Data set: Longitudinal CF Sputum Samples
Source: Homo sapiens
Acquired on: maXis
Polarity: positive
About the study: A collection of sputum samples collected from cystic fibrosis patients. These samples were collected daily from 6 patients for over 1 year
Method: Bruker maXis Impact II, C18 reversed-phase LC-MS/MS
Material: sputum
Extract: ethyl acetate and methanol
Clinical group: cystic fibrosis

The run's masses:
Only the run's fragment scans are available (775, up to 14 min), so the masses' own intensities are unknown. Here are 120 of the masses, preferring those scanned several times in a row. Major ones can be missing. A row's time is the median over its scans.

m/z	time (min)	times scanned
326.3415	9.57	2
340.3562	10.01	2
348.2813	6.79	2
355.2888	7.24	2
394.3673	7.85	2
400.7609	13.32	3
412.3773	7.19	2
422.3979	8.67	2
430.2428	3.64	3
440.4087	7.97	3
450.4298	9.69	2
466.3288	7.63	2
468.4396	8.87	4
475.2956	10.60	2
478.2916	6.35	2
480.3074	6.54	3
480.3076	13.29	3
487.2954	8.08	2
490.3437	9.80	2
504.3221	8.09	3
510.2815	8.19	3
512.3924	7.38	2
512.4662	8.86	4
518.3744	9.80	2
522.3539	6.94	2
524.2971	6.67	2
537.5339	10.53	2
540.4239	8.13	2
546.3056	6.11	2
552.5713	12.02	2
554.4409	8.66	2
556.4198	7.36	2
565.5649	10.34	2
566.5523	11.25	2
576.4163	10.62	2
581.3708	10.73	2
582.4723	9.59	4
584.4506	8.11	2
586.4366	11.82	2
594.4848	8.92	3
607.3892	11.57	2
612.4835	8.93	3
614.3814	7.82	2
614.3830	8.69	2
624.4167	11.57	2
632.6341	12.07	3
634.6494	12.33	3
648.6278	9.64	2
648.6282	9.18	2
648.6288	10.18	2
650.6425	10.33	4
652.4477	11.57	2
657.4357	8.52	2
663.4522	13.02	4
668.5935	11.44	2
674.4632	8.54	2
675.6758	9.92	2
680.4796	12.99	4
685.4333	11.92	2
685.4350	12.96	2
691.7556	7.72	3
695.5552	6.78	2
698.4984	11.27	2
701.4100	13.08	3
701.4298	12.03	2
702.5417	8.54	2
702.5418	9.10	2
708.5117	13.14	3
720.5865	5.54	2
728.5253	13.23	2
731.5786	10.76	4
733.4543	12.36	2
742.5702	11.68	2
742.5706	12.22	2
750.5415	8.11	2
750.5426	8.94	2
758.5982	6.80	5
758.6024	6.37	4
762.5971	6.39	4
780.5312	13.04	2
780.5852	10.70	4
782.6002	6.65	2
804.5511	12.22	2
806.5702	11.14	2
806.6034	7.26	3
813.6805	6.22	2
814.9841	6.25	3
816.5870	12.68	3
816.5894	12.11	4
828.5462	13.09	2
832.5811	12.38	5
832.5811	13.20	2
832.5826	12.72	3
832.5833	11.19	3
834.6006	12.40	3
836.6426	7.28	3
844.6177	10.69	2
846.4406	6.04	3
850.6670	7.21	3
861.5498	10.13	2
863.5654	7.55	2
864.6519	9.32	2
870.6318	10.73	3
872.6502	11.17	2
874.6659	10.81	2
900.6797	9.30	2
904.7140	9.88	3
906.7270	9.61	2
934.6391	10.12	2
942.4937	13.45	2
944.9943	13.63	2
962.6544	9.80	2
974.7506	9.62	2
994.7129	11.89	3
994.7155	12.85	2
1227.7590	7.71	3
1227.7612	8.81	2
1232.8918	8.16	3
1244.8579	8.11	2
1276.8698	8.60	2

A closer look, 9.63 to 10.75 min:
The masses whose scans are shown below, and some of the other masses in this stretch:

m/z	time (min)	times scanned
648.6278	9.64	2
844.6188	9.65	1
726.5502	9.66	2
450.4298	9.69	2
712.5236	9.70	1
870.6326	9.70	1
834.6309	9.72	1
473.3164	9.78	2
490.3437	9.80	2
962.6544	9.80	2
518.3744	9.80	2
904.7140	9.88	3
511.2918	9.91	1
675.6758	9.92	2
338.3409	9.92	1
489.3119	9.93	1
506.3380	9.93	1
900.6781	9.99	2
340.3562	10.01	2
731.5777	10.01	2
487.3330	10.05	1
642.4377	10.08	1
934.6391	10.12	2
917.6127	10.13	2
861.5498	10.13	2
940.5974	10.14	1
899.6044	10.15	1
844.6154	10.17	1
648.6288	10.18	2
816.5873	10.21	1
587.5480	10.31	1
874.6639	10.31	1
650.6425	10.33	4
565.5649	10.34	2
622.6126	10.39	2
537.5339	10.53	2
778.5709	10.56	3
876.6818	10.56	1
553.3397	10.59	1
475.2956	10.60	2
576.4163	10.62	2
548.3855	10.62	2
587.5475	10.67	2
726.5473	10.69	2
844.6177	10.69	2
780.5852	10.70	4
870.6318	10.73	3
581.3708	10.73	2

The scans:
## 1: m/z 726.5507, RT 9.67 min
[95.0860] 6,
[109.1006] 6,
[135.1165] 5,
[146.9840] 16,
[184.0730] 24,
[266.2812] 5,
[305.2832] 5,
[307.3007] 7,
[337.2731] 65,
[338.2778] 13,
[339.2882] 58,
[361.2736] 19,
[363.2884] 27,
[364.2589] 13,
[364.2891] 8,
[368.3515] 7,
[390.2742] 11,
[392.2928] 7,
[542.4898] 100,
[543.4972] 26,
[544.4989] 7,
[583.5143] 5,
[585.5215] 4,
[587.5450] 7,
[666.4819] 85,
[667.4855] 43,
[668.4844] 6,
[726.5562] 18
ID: Tentatively the lipid HexCer 35:3;O3 (C41H75NO9, [M+H]+). This spectrum alone may not be enough to confirm it. (p = 0.52).
Peak formulas, by exact mass: 95.0860: C7H11+; 109.1006: C8H13+; 135.1165: C10H15+; 266.2812: C18H36N+; 305.2832: C21H37O+; 307.3007: C21H39O+; 337.2731: C21H37O3+; 339.2882: C21H39O3+; 361.2736: C23H37O3+; 363.2884: C23H39O3+; 368.3515: C23H46NO2+; 392.2928: C27H38NO+; 542.4898: C36H64NO2+; 543.4972: C33H67O5+; 585.5215: C39H69O3+; 726.5562: C41H76NO9+ precursor

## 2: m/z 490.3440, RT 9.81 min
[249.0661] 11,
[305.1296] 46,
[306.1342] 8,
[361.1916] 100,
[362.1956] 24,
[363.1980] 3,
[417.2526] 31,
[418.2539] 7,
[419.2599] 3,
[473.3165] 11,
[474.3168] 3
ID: Ion formula probably C29H49NO3P+. (p = 0.77). Class: Benzene and substituted derivatives. This scan alone may not settle the call.
Peak formulas, by exact mass: 249.0661: C13H14O3P+; 305.1296: C17H22O3P+; 361.1916: C21H30O3P+; 417.2526: C25H38O3P+ (C4H11N lost); 473.3165: C29H46O3P+ (NH3 lost)
Candidates for C29H45O3P [M+NH4]+, with the chance of each: bis(2,4-ditert-butylphenyl) methyl phosphite, COP(Oc1ccc(C(C)(C)C)cc1C(C)(C)C)Oc1ccc(C(C)(C)C)cc1C(C)(C)C 0.29; CC(C)(C)c1ccc(OP(C)(=O)Oc2ccc(C(C)(C)C)cc2C(C)(C)C)c(C(C)(C)C)c1 0.08; something else 0.63

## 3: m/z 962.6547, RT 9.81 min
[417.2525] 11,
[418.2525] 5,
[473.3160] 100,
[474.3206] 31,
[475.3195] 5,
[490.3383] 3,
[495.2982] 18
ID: C58H94NO6P2+; most likely C29H45O3P as [2M+NH4]+. No structure assigned. (p = 0.87) Class: Benzene and substituted derivatives. Another ion of the same compound would help confirm this.

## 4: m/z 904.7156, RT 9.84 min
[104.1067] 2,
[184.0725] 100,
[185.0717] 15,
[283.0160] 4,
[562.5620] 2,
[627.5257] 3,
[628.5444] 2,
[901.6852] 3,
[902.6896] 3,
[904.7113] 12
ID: C54H99NO7P+; most likely C54H98NO7P as [M+H]+. No structure assigned. (p = 0.87) Class: Glycerophospholipids.

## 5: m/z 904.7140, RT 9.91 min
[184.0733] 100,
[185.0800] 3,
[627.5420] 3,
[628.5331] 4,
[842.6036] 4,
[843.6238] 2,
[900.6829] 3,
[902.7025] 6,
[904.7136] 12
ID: C54H99NO7P+; most likely C54H98NO7P as [M+H]+. No structure assigned. (p = 0.87) Class: Glycerophospholipids.

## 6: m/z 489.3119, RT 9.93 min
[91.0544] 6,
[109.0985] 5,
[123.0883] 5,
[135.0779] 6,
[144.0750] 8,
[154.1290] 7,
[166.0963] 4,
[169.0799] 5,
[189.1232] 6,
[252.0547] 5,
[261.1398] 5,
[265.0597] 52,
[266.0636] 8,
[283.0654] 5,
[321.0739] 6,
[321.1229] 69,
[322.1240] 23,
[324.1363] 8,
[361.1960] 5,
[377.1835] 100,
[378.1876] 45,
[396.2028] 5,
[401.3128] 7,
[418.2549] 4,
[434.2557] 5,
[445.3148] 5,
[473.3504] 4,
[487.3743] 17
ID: Ion formula probably C29H46O4P+. Another ion of the same compound would help confirm this. (p = 0.74).
Peak formulas, by exact mass: 91.0544: C7H7+; 265.0597: C13H14O4P+; 321.1229: C17H22O4P+; 377.1835: C21H30O4P+

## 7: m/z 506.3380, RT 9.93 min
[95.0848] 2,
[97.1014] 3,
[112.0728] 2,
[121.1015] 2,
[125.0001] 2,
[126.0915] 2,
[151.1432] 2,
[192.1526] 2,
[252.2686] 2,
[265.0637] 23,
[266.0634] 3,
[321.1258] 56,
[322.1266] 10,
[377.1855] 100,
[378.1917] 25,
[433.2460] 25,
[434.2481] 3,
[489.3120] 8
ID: Tentatively bis(2,4-ditert-butylphenyl) methyl phosphate, COP(=O)(Oc1ccc(C(C)(C)C)cc1C(C)(C)C)Oc1ccc(C(C)(C)C)cc1C(C)(C)C (C29H45O4P, [M+NH4]+). (p = 0.61).
Peak formulas, by exact mass: 321.1258: C17H22O4P+; 377.1855: C21H30O4P+; 433.2460: C25H38O4P+ (C4H11N lost); 489.3120: C29H46O4P+ (NH3 lost)
Candidates for C29H45O4P [M+NH4]+, with the chance of each: bis(2,4-ditert-butylphenyl) methyl phosphate, COP(=O)(Oc1ccc(C(C)(C)C)cc1C(C)(C)C)Oc1ccc(C(C)(C)C)cc1C(C)(C)C 0.61; something else 0.39

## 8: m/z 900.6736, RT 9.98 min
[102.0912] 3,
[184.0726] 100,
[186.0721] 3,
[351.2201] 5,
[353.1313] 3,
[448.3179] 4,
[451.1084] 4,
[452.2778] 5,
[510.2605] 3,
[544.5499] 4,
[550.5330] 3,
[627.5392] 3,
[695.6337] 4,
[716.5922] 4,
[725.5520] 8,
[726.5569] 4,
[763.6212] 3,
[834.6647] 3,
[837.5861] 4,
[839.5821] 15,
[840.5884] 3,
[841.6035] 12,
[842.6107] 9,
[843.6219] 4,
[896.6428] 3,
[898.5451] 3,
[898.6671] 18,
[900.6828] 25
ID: C54H95NO7P+; most likely C54H94NO7P as [M+H]+. No structure assigned. This scan alone may not settle the call. (p = 0.70).
Peak formulas, by exact mass: 725.5520: C42H78O7P+; 841.6035: C51H86O7P+ (C3H9N lost); 842.6107: C50H85NO7P+ (C4H10 lost); 900.6828: C54H95NO7P+ precursor

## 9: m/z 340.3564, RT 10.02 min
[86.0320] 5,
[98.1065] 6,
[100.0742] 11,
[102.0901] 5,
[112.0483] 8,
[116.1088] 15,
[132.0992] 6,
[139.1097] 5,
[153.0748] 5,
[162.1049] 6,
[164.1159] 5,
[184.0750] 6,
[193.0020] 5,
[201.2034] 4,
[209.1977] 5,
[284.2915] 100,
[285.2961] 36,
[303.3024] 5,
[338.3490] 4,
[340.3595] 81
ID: C22H46NO+; most likely C22H45NO as [M+H]+. No structure assigned. This scan alone may not settle the call. (p = 0.74).
Peak formulas, by exact mass: 100.0742: C5H10NO+; 102.0901: C5H12NO+; 284.2915: C18H38NO+ (C4H8 lost); 340.3595: C22H46NO+ precursor
Candidates for C22H45NO [M+H]+, with the chance of each: N-butyloctadecanamide, CCCCCCCCCCCCCCCCCC(=O)NCCCC 0.31; something else 0.69

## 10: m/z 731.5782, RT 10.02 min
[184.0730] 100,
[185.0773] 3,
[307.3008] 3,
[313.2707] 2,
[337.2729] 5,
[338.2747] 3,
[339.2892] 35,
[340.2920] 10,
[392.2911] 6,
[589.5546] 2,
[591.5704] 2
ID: The ion is C41H81NO7P+. (p = 0.96) Class: Glycerophospholipids. What was isolated is the M+1 isotope of that ion.

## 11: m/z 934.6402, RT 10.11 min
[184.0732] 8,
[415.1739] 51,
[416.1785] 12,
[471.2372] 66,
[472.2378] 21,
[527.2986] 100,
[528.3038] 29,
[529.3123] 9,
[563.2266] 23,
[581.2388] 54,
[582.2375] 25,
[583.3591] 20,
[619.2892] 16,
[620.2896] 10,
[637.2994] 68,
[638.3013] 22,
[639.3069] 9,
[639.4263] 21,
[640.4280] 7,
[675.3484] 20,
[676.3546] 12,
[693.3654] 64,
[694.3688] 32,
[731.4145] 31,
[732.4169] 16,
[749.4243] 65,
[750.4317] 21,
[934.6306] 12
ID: Ion formula probably C56H88NO10+. Another ion of the same compound would help confirm this. (p = 0.68).
Peak formulas, by exact mass: 415.1739: C23H27O7+; 471.2372: C27H35O7+; 527.2986: C31H43O7+; 529.3123: C31H45O7+; 581.2388: C32H37O10+; 583.3591: C35H51O7+; 637.2994: C36H45O10+; 639.4263: C39H59O7+; 693.3654: C40H53O10+; 749.4243: C44H61O10+; 934.6306: C56H88NO10+ precursor

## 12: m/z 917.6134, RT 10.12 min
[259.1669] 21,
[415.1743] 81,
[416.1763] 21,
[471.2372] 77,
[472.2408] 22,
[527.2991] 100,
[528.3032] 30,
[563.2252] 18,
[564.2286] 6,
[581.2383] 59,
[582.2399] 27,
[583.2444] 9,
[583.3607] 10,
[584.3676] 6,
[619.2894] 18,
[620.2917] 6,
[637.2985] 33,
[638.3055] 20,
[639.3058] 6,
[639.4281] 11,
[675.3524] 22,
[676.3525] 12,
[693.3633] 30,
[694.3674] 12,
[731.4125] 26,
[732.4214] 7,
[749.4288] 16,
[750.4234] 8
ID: Tentatively CC(C)(C)c1cc(CCC(=O)OCC(CO)(COC(=O)CCc2cc(C(C)(C)C)c(O)c(C(C)(C)C)c2)COC(=O)CCc2cc(C(C)(C)C)c(O)c(C(C)(C)C)c2)cc(C(C)(C)C)c1O (C56H84O10, [M+H]+). This scan alone may not settle the call. (p = 0.60).
Peak formulas, by exact mass: 259.1669: C17H23O2+; 415.1743: C23H27O7+; 471.2372: C27H35O7+; 527.2991: C31H43O7+; 563.2252: C32H35O9+; 581.2383: C32H37O10+; 583.3607: C35H51O7+; 619.2894: C36H43O9+; 637.2985: C36H45O10+; 639.4281: C39H59O7+; 675.3524: C40H51O9+; 693.3633: C40H53O10+; 731.4125: C44H59O9+; 749.4288: C44H61O10+
Candidates for C56H84O10 [M+H]+, with the chance of each: CC(C)(C)c1cc(CCC(=O)OCC(CO)(COC(=O)CCc2cc(C(C)(C)C)c(O)c(C(C)(C)C)c2)COC(=O)CCc2cc(C(C)(C)C)c(O)c(C(C)(C)C)c2)cc(C(C)(C)C)c1O 0.60; something else 0.40

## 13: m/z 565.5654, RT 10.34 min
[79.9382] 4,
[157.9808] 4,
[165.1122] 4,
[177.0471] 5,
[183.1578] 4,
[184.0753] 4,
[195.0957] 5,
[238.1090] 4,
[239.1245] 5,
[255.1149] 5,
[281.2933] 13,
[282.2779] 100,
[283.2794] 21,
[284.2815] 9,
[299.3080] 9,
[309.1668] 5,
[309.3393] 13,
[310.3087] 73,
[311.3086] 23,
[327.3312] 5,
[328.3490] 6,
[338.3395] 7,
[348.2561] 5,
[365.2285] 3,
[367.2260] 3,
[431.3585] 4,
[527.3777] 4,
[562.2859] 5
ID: [M+H]+ of C36H72N2O2; probably N-[2-(hexadecanoylamino)ethyl]octadecanamide, CCCCCCCCCCCCCCCCCC(=O)NCCNC(=O)CCCCCCCCCCCCCCC or a near isomer. (p = 0.74). Class: Fatty Acyls. This scan alone may not settle the call.
Peak formulas, by exact mass: 281.2933: C18H37N2+; 282.2779: C18H36NO+; 310.3087: C20H40NO+; 338.3395: C22H44NO+

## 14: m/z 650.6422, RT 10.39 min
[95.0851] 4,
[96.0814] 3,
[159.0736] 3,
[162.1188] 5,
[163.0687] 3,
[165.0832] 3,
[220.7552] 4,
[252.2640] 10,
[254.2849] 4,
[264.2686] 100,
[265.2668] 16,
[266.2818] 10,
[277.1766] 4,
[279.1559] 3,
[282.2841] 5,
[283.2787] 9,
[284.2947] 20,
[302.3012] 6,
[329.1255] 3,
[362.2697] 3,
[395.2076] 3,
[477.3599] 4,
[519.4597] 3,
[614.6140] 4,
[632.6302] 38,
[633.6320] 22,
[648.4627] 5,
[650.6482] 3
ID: Likely the lipid Cer 42:1;O2 (C42H83NO3, [M+H]+). This scan alone may not settle the call. (p = 0.70).
Peak formulas, by exact mass: 95.0851: C7H11+; 264.2686: C18H34N+; 266.2818: C18H36N+; 284.2947: C18H38NO+; 632.6302: C42H82NO2+ (H2O lost); 650.6482: C42H84NO3+ precursor

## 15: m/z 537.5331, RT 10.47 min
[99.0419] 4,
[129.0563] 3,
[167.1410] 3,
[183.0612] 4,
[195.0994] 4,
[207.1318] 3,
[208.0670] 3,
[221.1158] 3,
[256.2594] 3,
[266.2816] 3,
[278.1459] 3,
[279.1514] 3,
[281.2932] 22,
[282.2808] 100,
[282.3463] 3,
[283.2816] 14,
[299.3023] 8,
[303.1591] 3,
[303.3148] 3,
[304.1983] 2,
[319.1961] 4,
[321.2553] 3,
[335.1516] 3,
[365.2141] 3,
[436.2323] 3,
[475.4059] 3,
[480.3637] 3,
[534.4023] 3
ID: C34H69N2O2+; most likely C34H68N2O2 as [M+H]+. No structure assigned. This scan alone may not settle the call. (p = 0.76).
Peak formulas, by exact mass: 281.2932: C18H37N2+; 282.2808: C18H36NO+; 299.3023: C18H39N2O+
Candidates for C34H68N2O2 [M+H]+, with the chance of each: N-[2-(hexadecanoylamino)ethyl]hexadecanamide, CCCCCCCCCCCCCCCC(=O)NCCNC(=O)CCCCCCCCCCCCCCC 0.15; 2-hexyl-N-[2-(2-hexyldecanoylamino)ethyl]decanamide, CCCCCCCCC(CCCCCC)C(=O)NCCNC(=O)C(CCCCCC)CCCCCCCC 0.03; something else 0.82

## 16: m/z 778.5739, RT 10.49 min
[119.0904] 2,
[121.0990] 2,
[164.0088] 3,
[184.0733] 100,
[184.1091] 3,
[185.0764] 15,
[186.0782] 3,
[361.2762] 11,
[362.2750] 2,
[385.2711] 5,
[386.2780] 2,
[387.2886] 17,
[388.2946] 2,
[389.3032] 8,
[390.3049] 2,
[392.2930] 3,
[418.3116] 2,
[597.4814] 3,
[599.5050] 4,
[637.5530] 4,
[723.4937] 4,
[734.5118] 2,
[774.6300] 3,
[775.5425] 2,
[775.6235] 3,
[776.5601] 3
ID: Ion formula probably C45H81NO7P+. (p = 0.76).
Peak formulas, by exact mass: 387.2886: C25H39O3+; 389.3032: C25H41O3+

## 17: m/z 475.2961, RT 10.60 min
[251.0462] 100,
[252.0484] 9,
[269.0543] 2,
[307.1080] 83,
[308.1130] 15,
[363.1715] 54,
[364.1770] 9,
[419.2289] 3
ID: C28H44O4P+; most likely C28H43O4P as [M+H]+. No structure assigned. (p = 0.90). Class: Organic phosphoric acids and derivatives.
Peak formulas, by exact mass: 307.1080: C16H20O4P+; 363.1715: C20H28O4P+

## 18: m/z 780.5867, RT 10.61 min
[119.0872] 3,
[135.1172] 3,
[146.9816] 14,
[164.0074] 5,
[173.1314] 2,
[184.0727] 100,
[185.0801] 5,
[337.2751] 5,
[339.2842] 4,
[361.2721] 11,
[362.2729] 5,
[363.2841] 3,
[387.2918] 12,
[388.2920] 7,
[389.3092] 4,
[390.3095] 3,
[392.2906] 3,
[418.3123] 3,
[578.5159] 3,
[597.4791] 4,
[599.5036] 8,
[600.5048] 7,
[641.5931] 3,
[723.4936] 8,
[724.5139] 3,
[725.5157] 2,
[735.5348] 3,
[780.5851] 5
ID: Ion formula probably C45H83NO7P+.
Peak formulas, by exact mass: 185.0801: C9H13O4+; 361.2721: C23H37O3+; 599.5036: C39H67O4+; 600.5048: C35H71NO4P+; 780.5851: C45H83NO7P+ precursor

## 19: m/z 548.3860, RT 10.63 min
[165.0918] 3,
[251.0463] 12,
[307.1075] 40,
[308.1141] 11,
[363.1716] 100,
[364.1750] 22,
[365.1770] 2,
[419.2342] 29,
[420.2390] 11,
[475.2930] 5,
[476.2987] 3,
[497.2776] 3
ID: C32H55NO4P+; most likely C32H51O4P as [M+NH4]+. No structure assigned. (p = 0.82).
Peak formulas, by exact mass: 307.1075: C16H20O4P+; 363.1716: C20H28O4P+; 419.2342: C24H36O4P+; 475.2930: C28H44O4P+ (C4H11N lost)
Candidates for C32H51O4P [M+NH4]+, with the chance of each: CCCCOP(=O)(Oc1ccc(C(C)(C)C)cc1C(C)(C)C)Oc1ccc(C(C)(C)C)cc1C(C)(C)C (in silico) 0.13; something else 0.87

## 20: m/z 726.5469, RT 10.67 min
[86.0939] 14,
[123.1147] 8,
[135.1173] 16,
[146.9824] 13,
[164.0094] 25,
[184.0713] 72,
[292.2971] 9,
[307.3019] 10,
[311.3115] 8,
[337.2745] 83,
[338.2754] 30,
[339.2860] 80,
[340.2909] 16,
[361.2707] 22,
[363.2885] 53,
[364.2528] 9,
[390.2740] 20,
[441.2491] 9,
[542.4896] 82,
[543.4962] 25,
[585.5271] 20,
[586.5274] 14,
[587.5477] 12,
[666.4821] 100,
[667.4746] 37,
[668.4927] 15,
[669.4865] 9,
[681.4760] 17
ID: Ion formula probably C41H77NO7P+. (p = 0.90). Class: Glycerophospholipids. This scan alone may not settle the call.
Peak formulas, by exact mass: 135.1173: C10H15+; 146.9824: C4H4O4P+; 164.0094: C4H7NO4P+; 292.2971: C20H38N+; 337.2745: C21H37O3+; 339.2860: C21H39O3+; 361.2707: C23H37O3+; 363.2885: C23H39O3+; 390.2740: C20H41NO4P+; 542.4896: C36H64NO2+; 585.5271: C39H69O3+; 586.5274: C35H73NO3P+; 666.4821: C38H69NO6P+ (C3H8O lost); 669.4865: C38H70O7P+ (C3H7N lost)

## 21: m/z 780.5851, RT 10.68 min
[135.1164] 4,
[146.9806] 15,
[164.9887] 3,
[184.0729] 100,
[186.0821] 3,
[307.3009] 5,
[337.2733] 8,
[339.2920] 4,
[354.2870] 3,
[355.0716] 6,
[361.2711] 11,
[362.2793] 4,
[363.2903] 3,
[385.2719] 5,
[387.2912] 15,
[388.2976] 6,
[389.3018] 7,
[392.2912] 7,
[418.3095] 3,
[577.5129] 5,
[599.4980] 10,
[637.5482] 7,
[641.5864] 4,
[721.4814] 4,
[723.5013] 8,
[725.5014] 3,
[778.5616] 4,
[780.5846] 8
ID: Ion formula probably C45H83NO7P+.
Peak formulas, by exact mass: 307.3009: C21H39O+; 337.2733: C21H37O3+; 361.2711: C23H37O3+; 362.2793: C19H41NO3P+; 389.3018: C25H41O3+; 641.5864: C43H77O3+; 780.5846: C45H83NO7P+ precursor

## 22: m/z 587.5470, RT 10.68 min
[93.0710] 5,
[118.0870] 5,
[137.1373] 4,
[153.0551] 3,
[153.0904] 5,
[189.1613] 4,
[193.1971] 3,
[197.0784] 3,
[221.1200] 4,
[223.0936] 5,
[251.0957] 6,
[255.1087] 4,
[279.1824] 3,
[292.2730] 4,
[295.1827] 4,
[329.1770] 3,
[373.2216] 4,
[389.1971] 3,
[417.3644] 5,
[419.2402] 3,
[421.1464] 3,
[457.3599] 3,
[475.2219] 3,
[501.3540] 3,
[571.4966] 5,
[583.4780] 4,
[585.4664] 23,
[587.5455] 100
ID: Ion formula probably C36H72N2NaO2+. Another ion of the same compound would help confirm this.

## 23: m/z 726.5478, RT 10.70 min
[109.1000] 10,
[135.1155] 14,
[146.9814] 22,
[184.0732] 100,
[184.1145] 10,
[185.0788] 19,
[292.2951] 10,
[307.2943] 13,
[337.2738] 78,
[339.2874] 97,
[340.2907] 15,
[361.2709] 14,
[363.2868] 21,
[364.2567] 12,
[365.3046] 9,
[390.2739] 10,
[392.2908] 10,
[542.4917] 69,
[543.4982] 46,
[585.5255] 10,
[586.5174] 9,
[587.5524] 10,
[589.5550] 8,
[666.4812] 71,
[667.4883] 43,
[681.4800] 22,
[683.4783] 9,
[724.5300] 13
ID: Ion formula probably C41H77NO7P+. (p = 0.79). Class: Glycerophospholipids.
Peak formulas, by exact mass: 109.1000: C8H13+; 135.1155: C10H15+; 337.2738: C21H37O3+; 339.2874: C21H39O3+; 361.2709: C23H37O3+; 363.2868: C23H39O3+; 365.3046: C23H41O3+; 390.2739: C20H41NO4P+; 542.4917: C36H64NO2+; 585.5255: C39H69O3+; 586.5174: C38H68NO3+; 589.5550: C39H73O3+; 666.4812: C38H69NO6P+ (C3H8O lost); 681.4800: C39H70O7P+ (C2H7N lost)

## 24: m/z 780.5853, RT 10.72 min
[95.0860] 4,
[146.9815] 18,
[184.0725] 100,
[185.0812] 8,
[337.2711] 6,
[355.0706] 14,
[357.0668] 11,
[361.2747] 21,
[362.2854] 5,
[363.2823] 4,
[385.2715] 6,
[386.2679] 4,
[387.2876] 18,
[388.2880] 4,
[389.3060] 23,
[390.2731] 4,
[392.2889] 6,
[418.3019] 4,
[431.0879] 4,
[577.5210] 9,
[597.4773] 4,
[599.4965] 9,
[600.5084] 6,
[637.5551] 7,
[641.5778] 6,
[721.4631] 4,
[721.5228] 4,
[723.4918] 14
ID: Ion formula probably C45H83NO7P+.
Peak formulas, by exact mass: 185.0812: C9H13O4+; 337.2711: C21H37O3+; 361.2747: C23H37O3+; 362.2854: C26H36N+; 387.2876: C25H39O3+; 389.3060: C25H41O3+; 390.2731: C20H41NO4P+; 392.2889: C20H43NO4P+; 577.5210: C37H69O4+

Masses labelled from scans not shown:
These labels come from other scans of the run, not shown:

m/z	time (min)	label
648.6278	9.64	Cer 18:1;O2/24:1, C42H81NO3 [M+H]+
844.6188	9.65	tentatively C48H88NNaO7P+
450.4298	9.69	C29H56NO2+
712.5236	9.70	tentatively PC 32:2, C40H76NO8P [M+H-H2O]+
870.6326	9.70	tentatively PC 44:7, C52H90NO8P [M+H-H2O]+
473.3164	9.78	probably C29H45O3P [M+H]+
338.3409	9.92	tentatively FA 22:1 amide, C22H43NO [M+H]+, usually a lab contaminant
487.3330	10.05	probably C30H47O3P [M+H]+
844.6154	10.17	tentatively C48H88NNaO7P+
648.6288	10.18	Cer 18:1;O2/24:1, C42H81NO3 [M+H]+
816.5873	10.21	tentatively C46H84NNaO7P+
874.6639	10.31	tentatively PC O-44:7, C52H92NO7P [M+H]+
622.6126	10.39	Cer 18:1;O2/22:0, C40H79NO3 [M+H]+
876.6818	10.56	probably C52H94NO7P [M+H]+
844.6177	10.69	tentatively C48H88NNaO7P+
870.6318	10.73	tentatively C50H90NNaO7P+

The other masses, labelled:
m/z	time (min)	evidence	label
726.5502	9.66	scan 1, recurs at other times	tentatively HexCer 35:3;O3, C41H75NO9 [M+H]+ (perhaps background, or a peak's tail)
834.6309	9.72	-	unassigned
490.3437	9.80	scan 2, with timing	probably [M+NH4]+ of the molecule that gives 473.3164 (C29H45O3P)
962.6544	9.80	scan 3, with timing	probably [2M+NH4]+ of the molecule that gives 473.3164 (C29H45O3P)
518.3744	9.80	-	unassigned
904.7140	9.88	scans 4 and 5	probably C54H98NO7P [M+H]+
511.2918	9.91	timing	probably [M+Na]+ of the molecule that gives 506.3380 (tentatively bis(2,4-ditert-butylphenyl) methyl phosphate), usually a lab contaminant
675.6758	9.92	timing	probably [2M+H]+ of the molecule that gives 338.3409 (tentatively FA 22:1 amide), usually a lab contaminant
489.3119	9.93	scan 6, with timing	probably [M+H]+ of the molecule that gives 506.3380 (tentatively bis(2,4-ditert-butylphenyl) methyl phosphate), usually a lab contaminant
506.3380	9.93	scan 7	tentatively bis(2,4-ditert-butylphenyl) methyl phosphate, C29H45O4P [M+NH4]+, usually a lab contaminant
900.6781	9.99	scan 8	probably C54H94NO7P [M+H]+
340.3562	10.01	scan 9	probably C22H45NO [M+H]+
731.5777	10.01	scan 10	perhaps an isotope peak of C41H81NO7P+
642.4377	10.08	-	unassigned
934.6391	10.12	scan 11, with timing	probably [M+NH4]+ of the molecule that gives 917.6127 (C56H84O10), usually a lab contaminant
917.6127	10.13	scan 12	tentatively CC(C)(C)c1cc(CCC(=O)OCC(CO)(COC(=O)CCc2cc(C(C)(C)C)c(O)c(C(C)(C)C)c2)COC(=O)CCc2cc(C(C)(C)C)c(O)c(C(C)(C)C)c2)cc(C(C)(C)C)c1O, C56H84O10 [M+H]+, usually a lab contaminant
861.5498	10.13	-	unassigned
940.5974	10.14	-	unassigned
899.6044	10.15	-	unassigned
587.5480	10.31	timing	probably [M+Na]+ of the molecule that gives 565.5649 (likely N-[2-(hexadecanoylamino)ethyl]octadecanamide or an isomer), usually a lab contaminant
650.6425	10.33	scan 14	likely Cer 42:1;O2, C42H83NO3 [M+H]+
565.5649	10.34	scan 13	likely N-[2-(hexadecanoylamino)ethyl]octadecanamide or an isomer, C36H72N2O2 [M+H]+, usually a lab contaminant
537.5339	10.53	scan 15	probably C34H68N2O2 [M+H]+
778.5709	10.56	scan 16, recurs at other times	tentatively C45H81NO7P+ (perhaps background, or a peak's tail)
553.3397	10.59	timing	probably [M+Na]+ of the molecule that gives 548.3855 (C32H51O4P)
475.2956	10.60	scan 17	probably C28H43O4P [M+H]+
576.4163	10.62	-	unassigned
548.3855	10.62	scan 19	probably C32H51O4P [M+NH4]+
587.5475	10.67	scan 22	tentatively C36H72N2NaO2+
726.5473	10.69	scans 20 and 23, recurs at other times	tentatively C41H77NO7P+ (perhaps background, or a peak's tail)
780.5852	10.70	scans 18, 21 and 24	tentatively C45H83NO7P+
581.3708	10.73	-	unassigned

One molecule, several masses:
- At 9.78 min, 3 masses probably come from one molecule, C29H45O3P: 473.3164 [M+H]+, 490.3437 [M+NH4]+ and 962.6544 [2M+NH4]+.
- At 9.92 min, 2 masses probably come from one molecule, tentatively FA 22:1 amide (C22H43NO), usually a lab contaminant: 338.3409 [M+H]+ and 675.6758 [2M+H]+.
- At 9.93 min, 3 masses probably come from one molecule, tentatively bis(2,4-ditert-butylphenyl) methyl phosphate (C29H45O4P), usually a lab contaminant: 506.3380 [M+NH4]+, 489.3119 [M+H]+ and 511.2918 [M+Na]+.
- At 10.13 min, 2 masses probably come from one molecule, tentatively CC(C)(C)c1cc(CCC(=O)OCC(CO)(COC(=O)CCc2cc(C(C)(C)C)c(O)c(C(C)(C)C)c2)COC(=O)CCc2cc(C(C)(C)C)c(O)c(C(C)(C)C)c2)cc(C(C)(C)C)c1O (C56H84O10), usually a lab contaminant: 917.6127 [M+H]+ and 934.6391 [M+NH4]+.
- At 10.34 min, 2 masses probably come from one molecule, likely N-[2-(hexadecanoylamino)ethyl]octadecanamide or an isomer (C36H72N2O2), usually a lab contaminant: 565.5649 [M+H]+ and 587.5480 [M+Na]+.
- At 10.62 min, 2 masses probably come from one molecule, C32H51O4P: 548.3855 [M+NH4]+ and 553.3397 [M+Na]+.